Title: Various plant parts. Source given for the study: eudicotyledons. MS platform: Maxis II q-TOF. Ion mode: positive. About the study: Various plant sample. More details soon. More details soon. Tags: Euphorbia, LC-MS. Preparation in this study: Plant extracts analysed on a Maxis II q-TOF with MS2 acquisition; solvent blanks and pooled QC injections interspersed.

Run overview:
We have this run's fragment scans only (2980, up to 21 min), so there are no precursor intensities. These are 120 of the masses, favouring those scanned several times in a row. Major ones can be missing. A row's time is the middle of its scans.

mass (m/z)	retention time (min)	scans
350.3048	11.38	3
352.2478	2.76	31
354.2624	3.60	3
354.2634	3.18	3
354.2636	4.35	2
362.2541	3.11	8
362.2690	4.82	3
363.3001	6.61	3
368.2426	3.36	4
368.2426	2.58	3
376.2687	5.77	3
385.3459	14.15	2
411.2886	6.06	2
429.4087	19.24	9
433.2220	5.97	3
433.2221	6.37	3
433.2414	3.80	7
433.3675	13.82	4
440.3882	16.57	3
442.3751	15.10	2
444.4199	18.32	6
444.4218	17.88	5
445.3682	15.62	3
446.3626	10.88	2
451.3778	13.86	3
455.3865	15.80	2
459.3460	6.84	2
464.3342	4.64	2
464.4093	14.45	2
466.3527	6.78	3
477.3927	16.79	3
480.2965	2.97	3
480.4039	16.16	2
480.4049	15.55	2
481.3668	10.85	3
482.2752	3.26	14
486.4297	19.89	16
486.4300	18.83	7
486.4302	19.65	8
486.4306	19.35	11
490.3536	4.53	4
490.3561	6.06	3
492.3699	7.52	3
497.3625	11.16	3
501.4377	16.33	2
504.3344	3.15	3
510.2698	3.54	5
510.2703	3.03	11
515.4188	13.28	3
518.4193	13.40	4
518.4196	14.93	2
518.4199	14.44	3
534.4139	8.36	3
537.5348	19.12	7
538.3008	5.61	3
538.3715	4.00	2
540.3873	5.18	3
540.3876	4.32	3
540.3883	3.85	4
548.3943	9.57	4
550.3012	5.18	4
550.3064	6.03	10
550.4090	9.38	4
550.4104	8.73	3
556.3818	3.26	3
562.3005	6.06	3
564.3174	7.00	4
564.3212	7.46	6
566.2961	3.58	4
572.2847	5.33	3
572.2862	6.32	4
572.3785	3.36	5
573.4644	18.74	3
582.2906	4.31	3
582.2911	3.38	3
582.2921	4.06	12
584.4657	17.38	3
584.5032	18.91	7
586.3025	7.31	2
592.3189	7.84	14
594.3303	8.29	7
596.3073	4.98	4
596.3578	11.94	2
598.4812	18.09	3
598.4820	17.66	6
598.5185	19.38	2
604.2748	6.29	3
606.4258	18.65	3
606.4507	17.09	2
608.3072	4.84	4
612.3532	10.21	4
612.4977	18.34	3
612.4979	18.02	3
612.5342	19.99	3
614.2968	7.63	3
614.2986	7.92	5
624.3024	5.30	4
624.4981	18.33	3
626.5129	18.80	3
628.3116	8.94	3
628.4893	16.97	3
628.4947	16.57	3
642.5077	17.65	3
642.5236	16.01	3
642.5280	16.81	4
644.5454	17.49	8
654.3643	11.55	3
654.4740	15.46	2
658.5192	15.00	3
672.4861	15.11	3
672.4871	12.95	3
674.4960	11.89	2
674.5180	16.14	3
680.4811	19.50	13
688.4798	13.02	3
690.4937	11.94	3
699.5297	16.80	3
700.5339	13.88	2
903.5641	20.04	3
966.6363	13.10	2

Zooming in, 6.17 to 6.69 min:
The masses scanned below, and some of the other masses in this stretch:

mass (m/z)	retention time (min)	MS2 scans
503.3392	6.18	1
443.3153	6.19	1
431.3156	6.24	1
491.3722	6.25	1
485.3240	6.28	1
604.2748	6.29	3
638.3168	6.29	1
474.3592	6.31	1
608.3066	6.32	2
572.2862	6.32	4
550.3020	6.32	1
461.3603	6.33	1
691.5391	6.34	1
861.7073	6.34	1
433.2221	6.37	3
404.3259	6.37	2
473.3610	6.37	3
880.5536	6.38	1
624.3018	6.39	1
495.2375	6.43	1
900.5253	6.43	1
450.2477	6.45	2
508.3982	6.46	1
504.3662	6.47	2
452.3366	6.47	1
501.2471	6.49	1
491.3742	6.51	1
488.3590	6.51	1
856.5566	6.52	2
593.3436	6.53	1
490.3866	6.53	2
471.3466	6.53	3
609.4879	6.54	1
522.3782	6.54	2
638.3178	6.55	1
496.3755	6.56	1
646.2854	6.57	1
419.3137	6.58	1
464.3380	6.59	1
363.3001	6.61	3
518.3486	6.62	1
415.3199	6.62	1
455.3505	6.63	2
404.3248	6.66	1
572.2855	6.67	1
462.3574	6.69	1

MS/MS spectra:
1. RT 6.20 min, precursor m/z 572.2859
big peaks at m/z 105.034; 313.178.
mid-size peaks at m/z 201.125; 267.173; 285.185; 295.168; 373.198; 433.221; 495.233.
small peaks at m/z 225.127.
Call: C31H42NO9+; most likely C31H38O9 as [M+NH4]+. No structure assigned.
Fragment ions: m/z 105.034 C7H5O+; m/z 201.125 C14H17O+; m/z 225.127 C16H17O+; m/z 267.173 C19H23O+; m/z 285.185 C19H25O2+; m/z 295.168 C20H23O2+; m/z 313.178 C20H25O3+; m/z 373.198 C22H29O5+ (C9H13NO4 lost); m/z 433.221 C24H33O7+ (C7H9NO2 lost); m/z 495.233 C29H35O7+ (C2H7NO2 lost)

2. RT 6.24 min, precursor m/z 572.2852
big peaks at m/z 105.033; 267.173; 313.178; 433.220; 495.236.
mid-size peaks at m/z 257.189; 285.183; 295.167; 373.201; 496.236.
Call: C31H42NO9+; most likely C31H38O9 as [M+NH4]+. No structure assigned.
Fragment ions: m/z 105.033 C7H5O+; m/z 257.189 C18H25O+; m/z 267.173 C19H23O+; m/z 285.183 C19H25O2+; m/z 295.167 C20H23O2+; m/z 313.178 C20H25O3+; m/z 373.201 C22H29O5+ (C9H13NO4 lost); m/z 433.220 C24H33O7+ (C7H9NO2 lost); m/z 495.236 C29H35O7+ (C2H7NO2 lost); m/z 496.236 C28H34NO7+ (C3H8O2 lost)

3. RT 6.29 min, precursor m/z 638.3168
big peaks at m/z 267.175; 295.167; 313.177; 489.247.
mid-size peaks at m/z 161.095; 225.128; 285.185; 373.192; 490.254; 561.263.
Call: Best ion formula, uncertain: C32H48NO12+. This ion alone may not settle the call.
Fragment ions: m/z 161.095 C11H13O+; m/z 225.128 C16H17O+; m/z 267.175 C19H23O+; m/z 285.185 C19H25O2+; m/z 295.167 C20H23O2+; m/z 313.177 C20H25O3+; m/z 489.247 C27H37O8+ (C5H11NO4 lost); m/z 490.254 C30H36NO5+; m/z 561.263 C30H41O10+ (C2H7NO2 lost)

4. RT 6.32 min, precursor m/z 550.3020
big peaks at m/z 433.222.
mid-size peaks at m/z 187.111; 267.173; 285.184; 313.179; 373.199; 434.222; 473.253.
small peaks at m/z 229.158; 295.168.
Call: Tentatively CC=C(C)C(=O)OC1C(C)=CC23OC2(CC(C)C3OC(C)=O)C(=O)C(C)C(OC(C)=O)C2C(C1O)C2(C)C or a related isomer (C29H40O9, [M+NH4]+). Class: Prenol lipids.
Fragment ions: m/z 187.111 C13H15O+; m/z 229.158 C16H21O+; m/z 267.173 C19H23O+; m/z 285.184 C19H25O2+; m/z 295.168 C20H23O2+; m/z 313.179 C20H25O3+; m/z 373.199 C22H29O5+ (C7H15NO4 lost); m/z 433.222 C24H33O7+ (C5H11NO2 lost); m/z 473.253 C27H37O7+ (C2H7NO2 lost)

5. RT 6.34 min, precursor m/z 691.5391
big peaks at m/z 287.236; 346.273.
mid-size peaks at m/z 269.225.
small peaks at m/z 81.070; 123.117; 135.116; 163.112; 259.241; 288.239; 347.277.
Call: The ion at 346.273 would be the monomer if this is a proton-bound dimer. Tentative formulas, best first: C37H76N2O7P+, score 0.09.

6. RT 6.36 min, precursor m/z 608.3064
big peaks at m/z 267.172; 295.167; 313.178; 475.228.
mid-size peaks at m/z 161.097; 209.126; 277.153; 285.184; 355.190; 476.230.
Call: Best ion formula, uncertain: C31H46NO11+.
Fragment ions: m/z 161.097 C11H13O+; m/z 267.172 C19H23O+; m/z 285.184 C19H25O2+; m/z 295.167 C20H23O2+; m/z 313.178 C20H25O3+; m/z 355.190 C22H27O4+; m/z 475.228 C26H35O8+ (C5H11NO3 lost)

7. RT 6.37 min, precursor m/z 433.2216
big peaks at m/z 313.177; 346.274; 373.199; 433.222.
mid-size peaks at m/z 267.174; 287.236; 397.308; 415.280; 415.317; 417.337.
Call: Best ion formula, uncertain: C24H33O7+.
Fragment ions: m/z 267.174 C19H23O+ (C5H10O6 lost); m/z 287.236 C20H31O+ (C4H2O6 lost); m/z 313.177 C20H25O3+ (C4H8O4 lost); m/z 373.199 C22H29O5+ (C2H4O2 lost); m/z 433.222 C24H33O7+ (precursor)

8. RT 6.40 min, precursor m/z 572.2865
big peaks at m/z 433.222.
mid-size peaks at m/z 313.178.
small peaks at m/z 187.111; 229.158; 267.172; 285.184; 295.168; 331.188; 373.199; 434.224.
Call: C31H42NO9+; most likely C31H38O9 as [M+NH4]+. No structure assigned.
Fragment ions: m/z 187.111 C13H15O+; m/z 229.158 C16H21O+; m/z 267.172 C19H23O+; m/z 285.184 C19H25O2+; m/z 295.168 C20H23O2+; m/z 313.178 C20H25O3+; m/z 331.188 C20H27O4+; m/z 373.199 C22H29O5+ (C9H13NO4 lost); m/z 433.222 C24H33O7+ (C7H9NO2 lost)

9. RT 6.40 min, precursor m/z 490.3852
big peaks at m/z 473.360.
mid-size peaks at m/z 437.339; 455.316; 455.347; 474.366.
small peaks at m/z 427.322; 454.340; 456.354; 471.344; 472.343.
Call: C30H52NO4+; most likely C30H48O4 as [M+NH4]+. No structure assigned.
Fragment ions: m/z 427.322 C28H43O3+; m/z 437.339 C30H45O2+ (2 H2O + NH3 lost); m/z 455.347 C30H47O3+ (H2O + NH3 lost); m/z 473.360 C30H49O4+ (NH3 lost)

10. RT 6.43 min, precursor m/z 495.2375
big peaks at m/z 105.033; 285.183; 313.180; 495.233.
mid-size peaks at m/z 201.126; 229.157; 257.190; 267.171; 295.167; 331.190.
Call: Ion formula C29H35O7+; adduct and structure open.
Fragment ions: m/z 105.033 C7H5O+; m/z 201.126 C14H17O+; m/z 229.157 C16H21O+; m/z 257.190 C18H25O+; m/z 267.171 C19H23O+; m/z 285.183 C19H25O2+; m/z 295.167 C20H23O2+; m/z 313.180 C20H25O3+ (C9H10O4 lost); m/z 331.190 C20H27O4+ (C9H8O3 lost); m/z 495.233 C29H35O7+ (precursor)

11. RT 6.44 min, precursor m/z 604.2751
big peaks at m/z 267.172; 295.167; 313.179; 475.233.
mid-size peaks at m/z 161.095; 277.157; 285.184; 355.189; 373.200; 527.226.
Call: Best ion formula, uncertain: C29H43NNaO11+. This ion alone may not settle the call.

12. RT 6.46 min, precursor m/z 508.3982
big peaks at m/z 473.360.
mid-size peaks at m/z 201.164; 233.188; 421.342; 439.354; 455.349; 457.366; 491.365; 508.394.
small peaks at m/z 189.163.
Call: C30H54NO5+; most likely C30H50O5 as [M+NH4]+. No structure assigned.
Fragment ions: m/z 201.164 C15H21+; m/z 233.188 C16H25O+; m/z 455.349 C30H47O3+ (2 H2O + NH3 lost); m/z 473.360 C30H49O4+ (H2O + NH3 lost); m/z 508.394 C30H54NO5+ (precursor)

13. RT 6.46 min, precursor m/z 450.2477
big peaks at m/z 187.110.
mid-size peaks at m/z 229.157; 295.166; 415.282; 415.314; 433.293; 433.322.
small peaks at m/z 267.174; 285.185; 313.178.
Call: Best ion formula, uncertain: C24H36NO7+. This ion alone may not settle the call.
Fragment ions: m/z 187.110 C13H15O+; m/z 229.157 C16H21O+; m/z 267.174 C19H23O+ (C5H13NO6 lost); m/z 285.185 C19H25O2+ (C5H11NO5 lost); m/z 313.178 C20H25O3+ (C4H11NO4 lost)

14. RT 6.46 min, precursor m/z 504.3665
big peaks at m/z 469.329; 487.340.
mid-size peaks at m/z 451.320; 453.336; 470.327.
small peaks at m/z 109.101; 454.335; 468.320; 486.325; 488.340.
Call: C30H50NO5+; most likely C30H46O5 as [M+NH4]+. No structure assigned.
Fragment ions: m/z 109.101 C8H13+; m/z 451.320 C30H43O3+ (2 H2O + NH3 lost); m/z 454.335 C29H44NO3+; m/z 469.329 C30H45O4+ (H2O + NH3 lost); m/z 470.327 C29H44NO4+; m/z 487.340 C30H47O5+ (NH3 lost); m/z 488.340 C29H46NO5+ (CH4 lost)

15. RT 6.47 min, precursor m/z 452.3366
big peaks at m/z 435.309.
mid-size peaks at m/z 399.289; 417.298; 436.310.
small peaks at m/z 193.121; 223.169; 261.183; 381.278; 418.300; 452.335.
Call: Best ion formula, uncertain: C26H46NO5+.
Fragment ions: m/z 193.121 C12H17O2+; m/z 223.169 C14H23O2+; m/z 381.278 C26H37O2+; m/z 399.289 C26H39O3+ (2 H2O + NH3 lost); m/z 417.298 C26H41O4+ (H2O + NH3 lost); m/z 435.309 C26H43O5+ (NH3 lost); m/z 452.335 C26H46NO5+ (precursor)

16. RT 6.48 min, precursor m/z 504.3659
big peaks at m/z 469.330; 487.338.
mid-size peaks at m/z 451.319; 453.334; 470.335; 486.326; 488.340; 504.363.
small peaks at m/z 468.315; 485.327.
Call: C30H50NO5+; most likely C30H46O5 as [M+NH4]+. No structure assigned.
Fragment ions: m/z 451.319 C30H43O3+ (2 H2O + NH3 lost); m/z 469.330 C30H45O4+ (H2O + NH3 lost); m/z 487.338 C30H47O5+ (NH3 lost); m/z 504.363 C30H50NO5+ (precursor)

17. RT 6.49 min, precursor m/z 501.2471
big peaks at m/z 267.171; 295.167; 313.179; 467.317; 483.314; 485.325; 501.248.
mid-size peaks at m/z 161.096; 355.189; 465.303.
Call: Best ion formula, uncertain: C28H37O8+. This scan alone may not settle the call.
Fragment ions: m/z 161.096 C11H13O+; m/z 267.171 C19H23O+; m/z 295.167 C20H23O2+; m/z 313.179 C20H25O3+ (C8H12O5 lost); m/z 355.189 C22H27O4+ (C6H10O4 lost); m/z 501.248 C28H37O8+ (precursor)

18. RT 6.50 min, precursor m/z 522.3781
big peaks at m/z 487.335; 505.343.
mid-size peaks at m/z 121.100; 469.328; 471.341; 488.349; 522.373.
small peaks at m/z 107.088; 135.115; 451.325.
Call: C30H52NO6+; most likely C30H48O6 as [M+NH4]+. No structure assigned.

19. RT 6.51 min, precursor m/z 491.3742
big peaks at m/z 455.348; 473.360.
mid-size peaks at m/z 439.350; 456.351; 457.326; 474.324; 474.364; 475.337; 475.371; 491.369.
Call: Best ion formula, uncertain: C30H51O5+.
Fragment ions: m/z 455.348 C30H47O3+ (2 H2O lost); m/z 457.326 C29H45O4+; m/z 473.360 C30H49O4+ (H2O lost); m/z 475.337 C29H47O5+ (CH4 lost); m/z 491.369 C30H51O5+ (precursor)

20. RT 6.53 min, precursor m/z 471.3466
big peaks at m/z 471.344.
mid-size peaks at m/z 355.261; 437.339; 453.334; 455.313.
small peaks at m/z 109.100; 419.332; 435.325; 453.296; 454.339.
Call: Ion formula C30H47O4+; adduct and structure open.
Fragment ions: m/z 109.100 C8H13+; m/z 355.261 C24H35O2+ (C6H12O2 lost); m/z 435.325 C30H43O2+ (2 H2O lost); m/z 453.334 C30H45O3+ (H2O lost); m/z 455.313 C29H43O4+ (CH4 lost); m/z 471.344 C30H47O4+ (precursor)

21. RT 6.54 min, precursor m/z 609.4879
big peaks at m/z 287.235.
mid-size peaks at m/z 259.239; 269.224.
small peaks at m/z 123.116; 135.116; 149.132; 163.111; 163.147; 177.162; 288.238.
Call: Ion formula C40H65O4+; adduct and structure open.
Fragment ions: m/z 163.111 C11H15O+; m/z 177.162 C13H21+; m/z 259.239 C19H31+; m/z 269.224 C20H29+; m/z 287.235 C20H31O+

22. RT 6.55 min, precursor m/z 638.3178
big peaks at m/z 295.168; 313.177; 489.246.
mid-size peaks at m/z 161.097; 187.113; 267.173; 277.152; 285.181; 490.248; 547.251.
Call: Tentative formulas, best first: C32H48NO12+, score 0.33. Mass differences fit C3H9NO2 to 547.251.

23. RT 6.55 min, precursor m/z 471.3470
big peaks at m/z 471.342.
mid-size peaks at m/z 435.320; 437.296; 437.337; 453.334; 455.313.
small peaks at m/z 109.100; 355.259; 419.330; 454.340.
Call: Best ion formula, uncertain: C30H47O4+.
Fragment ions: m/z 109.100 C8H13+; m/z 355.259 C24H35O2+ (C6H12O2 lost); m/z 435.320 C30H43O2+ (2 H2O lost); m/z 453.334 C30H45O3+ (H2O lost); m/z 455.313 C29H43O4+ (CH4 lost); m/z 471.342 C30H47O4+ (precursor)

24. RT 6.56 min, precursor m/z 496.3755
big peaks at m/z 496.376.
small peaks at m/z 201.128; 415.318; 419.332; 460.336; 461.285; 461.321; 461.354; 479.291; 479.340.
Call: Unknown.

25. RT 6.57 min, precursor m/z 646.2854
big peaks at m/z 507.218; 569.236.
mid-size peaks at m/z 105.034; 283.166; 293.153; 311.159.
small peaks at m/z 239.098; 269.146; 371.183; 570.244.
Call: Best ion formula, uncertain: C33H44NO12+.
Fragment ions: m/z 105.034 C7H5O+; m/z 283.166 C19H23O2+; m/z 293.153 C20H21O2+; m/z 371.183 C22H27O5+; m/z 507.218 C26H35O10+ (C7H9NO2 lost); m/z 569.236 C31H37O10+ (C2H7NO2 lost)

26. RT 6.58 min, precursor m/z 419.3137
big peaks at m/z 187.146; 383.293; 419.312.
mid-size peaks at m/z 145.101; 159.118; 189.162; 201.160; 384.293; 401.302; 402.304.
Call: Best ion formula, uncertain: C26H43O4+. Class: Steroids and steroid derivatives.
Structure candidates, most likely first: 0.18 CCC1C(O)C2C3CCC(C(C)CCC(=O)O)C3(C)CC(O)C2C2(C)CCC(O)CC12 as [M+H-H2O]+; 0.06 CCC1C(=O)C2C3CCC(C(C)CCC(=O)O)C3(C)CCC2C2(C)CCC(O)CC12 as [M+H]+; 0.05 CC=C1C(O)C2C(CCC3(C)C(C(C)CCC(=O)O)CCC23)C2(C)CCC(O)CC12 as [M+H]+; 0.04 CC(=O)C1CC(O)CC2CCC3C4CCC(C(C)CCC(=O)O)C4(C)CCC3C21C as [M+H]+; 0.67 none of these
Fragment ions: m/z 145.101 C11H13+; m/z 159.118 C12H15+; m/z 187.146 C14H19+; m/z 383.293 C26H39O2+ (2 H2O lost); m/z 401.302 C26H41O3+ (H2O lost); m/z 419.312 C26H43O4+ (precursor)

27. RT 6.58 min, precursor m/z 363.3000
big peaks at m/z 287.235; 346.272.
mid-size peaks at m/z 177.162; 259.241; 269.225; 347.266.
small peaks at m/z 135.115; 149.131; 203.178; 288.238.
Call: Best ion formula, uncertain: C22H39N2O2+.
Fragment ions: m/z 177.162 C13H21+ (C9H18N2O2 lost); m/z 259.241 C19H31+ (C3H8N2O2 lost); m/z 287.235 C20H31O+ (C2H8N2O lost); m/z 346.272 C22H36NO2+ (NH3 lost); m/z 347.266 C21H35N2O2+ (CH4 lost)

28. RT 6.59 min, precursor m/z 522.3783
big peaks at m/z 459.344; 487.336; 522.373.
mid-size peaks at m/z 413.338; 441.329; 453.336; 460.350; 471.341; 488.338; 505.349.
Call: Best ion formula, uncertain: C30H52NO6+.
Fragment ions: m/z 413.338 C28H45O2+ (C2H7NO4 lost); m/z 459.344 C29H47O4+ (CH5NO2 lost); m/z 487.336 C30H47O5+ (H2O + NH3 lost); m/z 505.349 C30H49O6+ (NH3 lost); m/z 522.373 C30H52NO6+ (precursor)

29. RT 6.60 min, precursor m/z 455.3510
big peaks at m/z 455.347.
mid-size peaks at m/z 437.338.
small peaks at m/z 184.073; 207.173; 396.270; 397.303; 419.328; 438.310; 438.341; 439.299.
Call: Best ion formula, uncertain: C30H47O3+.
Fragment ions: m/z 207.173 C14H23O+; m/z 419.328 C30H43O+ (2 H2O lost); m/z 437.338 C30H45O2+ (H2O lost); m/z 455.347 C30H47O3+ (precursor)

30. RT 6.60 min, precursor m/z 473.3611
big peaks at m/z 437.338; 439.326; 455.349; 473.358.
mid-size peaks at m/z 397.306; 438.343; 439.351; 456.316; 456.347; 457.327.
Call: Ion formula C30H49O4+; adduct and structure open. This scan alone may not settle the call.
Structure candidates for C30H48O4 [M+H]+, most likely first: 0.06 Triptotriterpenic acid A, CC1(C(=O)O)CC(O)C2(C)CCC3(C)C(=CCC4C5(C)CCC(O)C(C)(C)C5CCC43C)C2C1; 0.04 Echinocystic acid, CC1(C)CCC2(C(=O)O)C(O)CC3(C)C(=CCC4C5(C)CCC(O)C(C)(C)C5CCC43C)C2C1; 0.90 none of these
Fragment ions: m/z 397.306 C27H41O2+ (C3H8O2 lost); m/z 437.338 C30H45O2+ (2 H2O lost); m/z 455.349 C30H47O3+ (H2O lost); m/z 457.327 C29H45O4+ (CH4 lost); m/z 473.358 C30H49O4+ (precursor)

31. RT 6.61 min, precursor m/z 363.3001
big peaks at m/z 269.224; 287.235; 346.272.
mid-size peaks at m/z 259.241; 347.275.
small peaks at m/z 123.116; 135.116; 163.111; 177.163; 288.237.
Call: Best ion formula, uncertain: C22H39N2O2+.
Fragment ions: m/z 163.111 C11H15O+; m/z 177.163 C13H21+ (C9H18N2O2 lost); m/z 259.241 C19H31+ (C3H8N2O2 lost); m/z 287.235 C20H31O+ (C2H8N2O lost); m/z 346.272 C22H36NO2+ (NH3 lost)

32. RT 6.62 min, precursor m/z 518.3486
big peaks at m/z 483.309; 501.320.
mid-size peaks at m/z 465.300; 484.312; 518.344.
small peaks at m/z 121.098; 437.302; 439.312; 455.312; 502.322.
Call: C30H48NO6+; most likely C30H44O6 as [M+NH4]+. No structure assigned.
Fragment ions: m/z 437.302 C29H41O3+; m/z 455.312 C29H43O4+ (CH5NO2 lost); m/z 465.300 C30H41O4+ (2 H2O + NH3 lost); m/z 483.309 C30H43O5+ (H2O + NH3 lost); m/z 501.320 C30H45O6+ (NH3 lost); m/z 518.344 C30H48NO6+ (precursor)

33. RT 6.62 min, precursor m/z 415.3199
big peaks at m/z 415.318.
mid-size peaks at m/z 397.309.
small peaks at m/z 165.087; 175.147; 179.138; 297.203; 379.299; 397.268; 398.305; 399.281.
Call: Best ion formula, uncertain: C27H43O3+.

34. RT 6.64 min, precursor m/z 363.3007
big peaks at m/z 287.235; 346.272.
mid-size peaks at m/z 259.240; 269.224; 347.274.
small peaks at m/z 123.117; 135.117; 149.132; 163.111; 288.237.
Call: Best ion formula, uncertain: C22H39N2O2+.
Fragment ions: m/z 163.111 C11H15O+; m/z 287.235 C20H31O+ (C2H8N2O lost); m/z 346.272 C22H36NO2+ (NH3 lost)

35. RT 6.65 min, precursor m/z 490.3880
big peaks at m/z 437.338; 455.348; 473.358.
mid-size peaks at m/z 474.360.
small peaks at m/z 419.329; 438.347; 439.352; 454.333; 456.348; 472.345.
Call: Ion formula C30H52NO4+; adduct and structure open.
Fragment ions: m/z 419.329 C30H43O+; m/z 437.338 C30H45O2+ (2 H2O + NH3 lost); m/z 455.348 C30H47O3+ (H2O + NH3 lost); m/z 473.358 C30H49O4+ (NH3 lost)

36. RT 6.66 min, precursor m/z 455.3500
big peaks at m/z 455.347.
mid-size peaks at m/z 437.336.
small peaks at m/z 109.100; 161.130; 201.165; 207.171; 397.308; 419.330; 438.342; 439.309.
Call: Ion formula C30H47O3+; adduct and structure open.
Fragment ions: m/z 109.100 C8H13+; m/z 201.165 C15H21+; m/z 397.308 C27H41O2+ (C3H6O lost); m/z 419.330 C30H43O+ (2 H2O lost); m/z 437.336 C30H45O2+ (H2O lost); m/z 455.347 C30H47O3+ (precursor)

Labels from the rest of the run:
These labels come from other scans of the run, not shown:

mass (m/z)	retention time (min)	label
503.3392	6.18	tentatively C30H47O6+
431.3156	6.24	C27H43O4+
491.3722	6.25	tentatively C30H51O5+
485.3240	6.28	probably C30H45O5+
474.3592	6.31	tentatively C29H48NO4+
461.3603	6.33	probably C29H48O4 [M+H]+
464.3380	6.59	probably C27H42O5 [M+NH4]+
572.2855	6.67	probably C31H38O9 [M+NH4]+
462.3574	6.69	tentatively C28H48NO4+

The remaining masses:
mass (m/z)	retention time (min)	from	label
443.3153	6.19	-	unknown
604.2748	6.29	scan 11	tentatively C29H43NNaO11+
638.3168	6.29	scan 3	tentatively C32H48NO12+
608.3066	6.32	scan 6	tentatively C31H46NO11+
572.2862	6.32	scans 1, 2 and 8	probably C31H38O9 [M+NH4]+
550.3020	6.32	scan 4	tentatively CC=C(C)C(=O)OC1C(C)=CC23OC2(CC(C)C3OC(C)=O)C(=O)C(C)C(OC(C)=O)C2C(C1O)C2(C)C or an isomer, C29H40O9 [M+NH4]+
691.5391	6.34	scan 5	unknown
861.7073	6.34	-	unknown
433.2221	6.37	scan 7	tentatively C24H33O7+
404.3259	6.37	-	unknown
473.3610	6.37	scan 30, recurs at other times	probably C30H49O4+ (perhaps background, or a peak's tail)
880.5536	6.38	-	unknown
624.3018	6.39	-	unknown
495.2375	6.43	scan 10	C29H35O7+
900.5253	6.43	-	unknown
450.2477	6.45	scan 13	tentatively C24H36NO7+
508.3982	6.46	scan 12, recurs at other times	probably C30H50O5 [M+NH4]+ (perhaps background, or a peak's tail)
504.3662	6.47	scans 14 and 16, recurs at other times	probably C30H46O5 [M+NH4]+ (perhaps background, or a peak's tail)
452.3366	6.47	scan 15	tentatively C26H46NO5+
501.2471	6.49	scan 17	tentatively C28H37O8+
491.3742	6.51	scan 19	tentatively C30H51O5+
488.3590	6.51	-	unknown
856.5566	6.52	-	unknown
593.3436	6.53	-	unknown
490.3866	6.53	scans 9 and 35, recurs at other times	probably C30H48O4 [M+NH4]+ (perhaps background, or a peak's tail)
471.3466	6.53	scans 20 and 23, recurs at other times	C30H47O4+ (perhaps background, or a peak's tail)
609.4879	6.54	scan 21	C40H65O4+
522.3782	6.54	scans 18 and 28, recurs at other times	probably C30H48O6 [M+NH4]+ (perhaps background, or a peak's tail)
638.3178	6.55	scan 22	unknown
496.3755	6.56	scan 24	unknown
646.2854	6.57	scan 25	tentatively C33H44NO12+
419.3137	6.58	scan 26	tentatively C26H43O4+
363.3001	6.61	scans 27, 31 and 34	tentatively C22H39N2O2+
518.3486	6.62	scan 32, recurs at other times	probably C30H44O6 [M+NH4]+ (perhaps background, or a peak's tail)
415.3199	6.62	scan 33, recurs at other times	tentatively C27H43O3+ (perhaps background, or a peak's tail)
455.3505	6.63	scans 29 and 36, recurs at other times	tentatively C30H47O3+ (perhaps background, or a peak's tail)
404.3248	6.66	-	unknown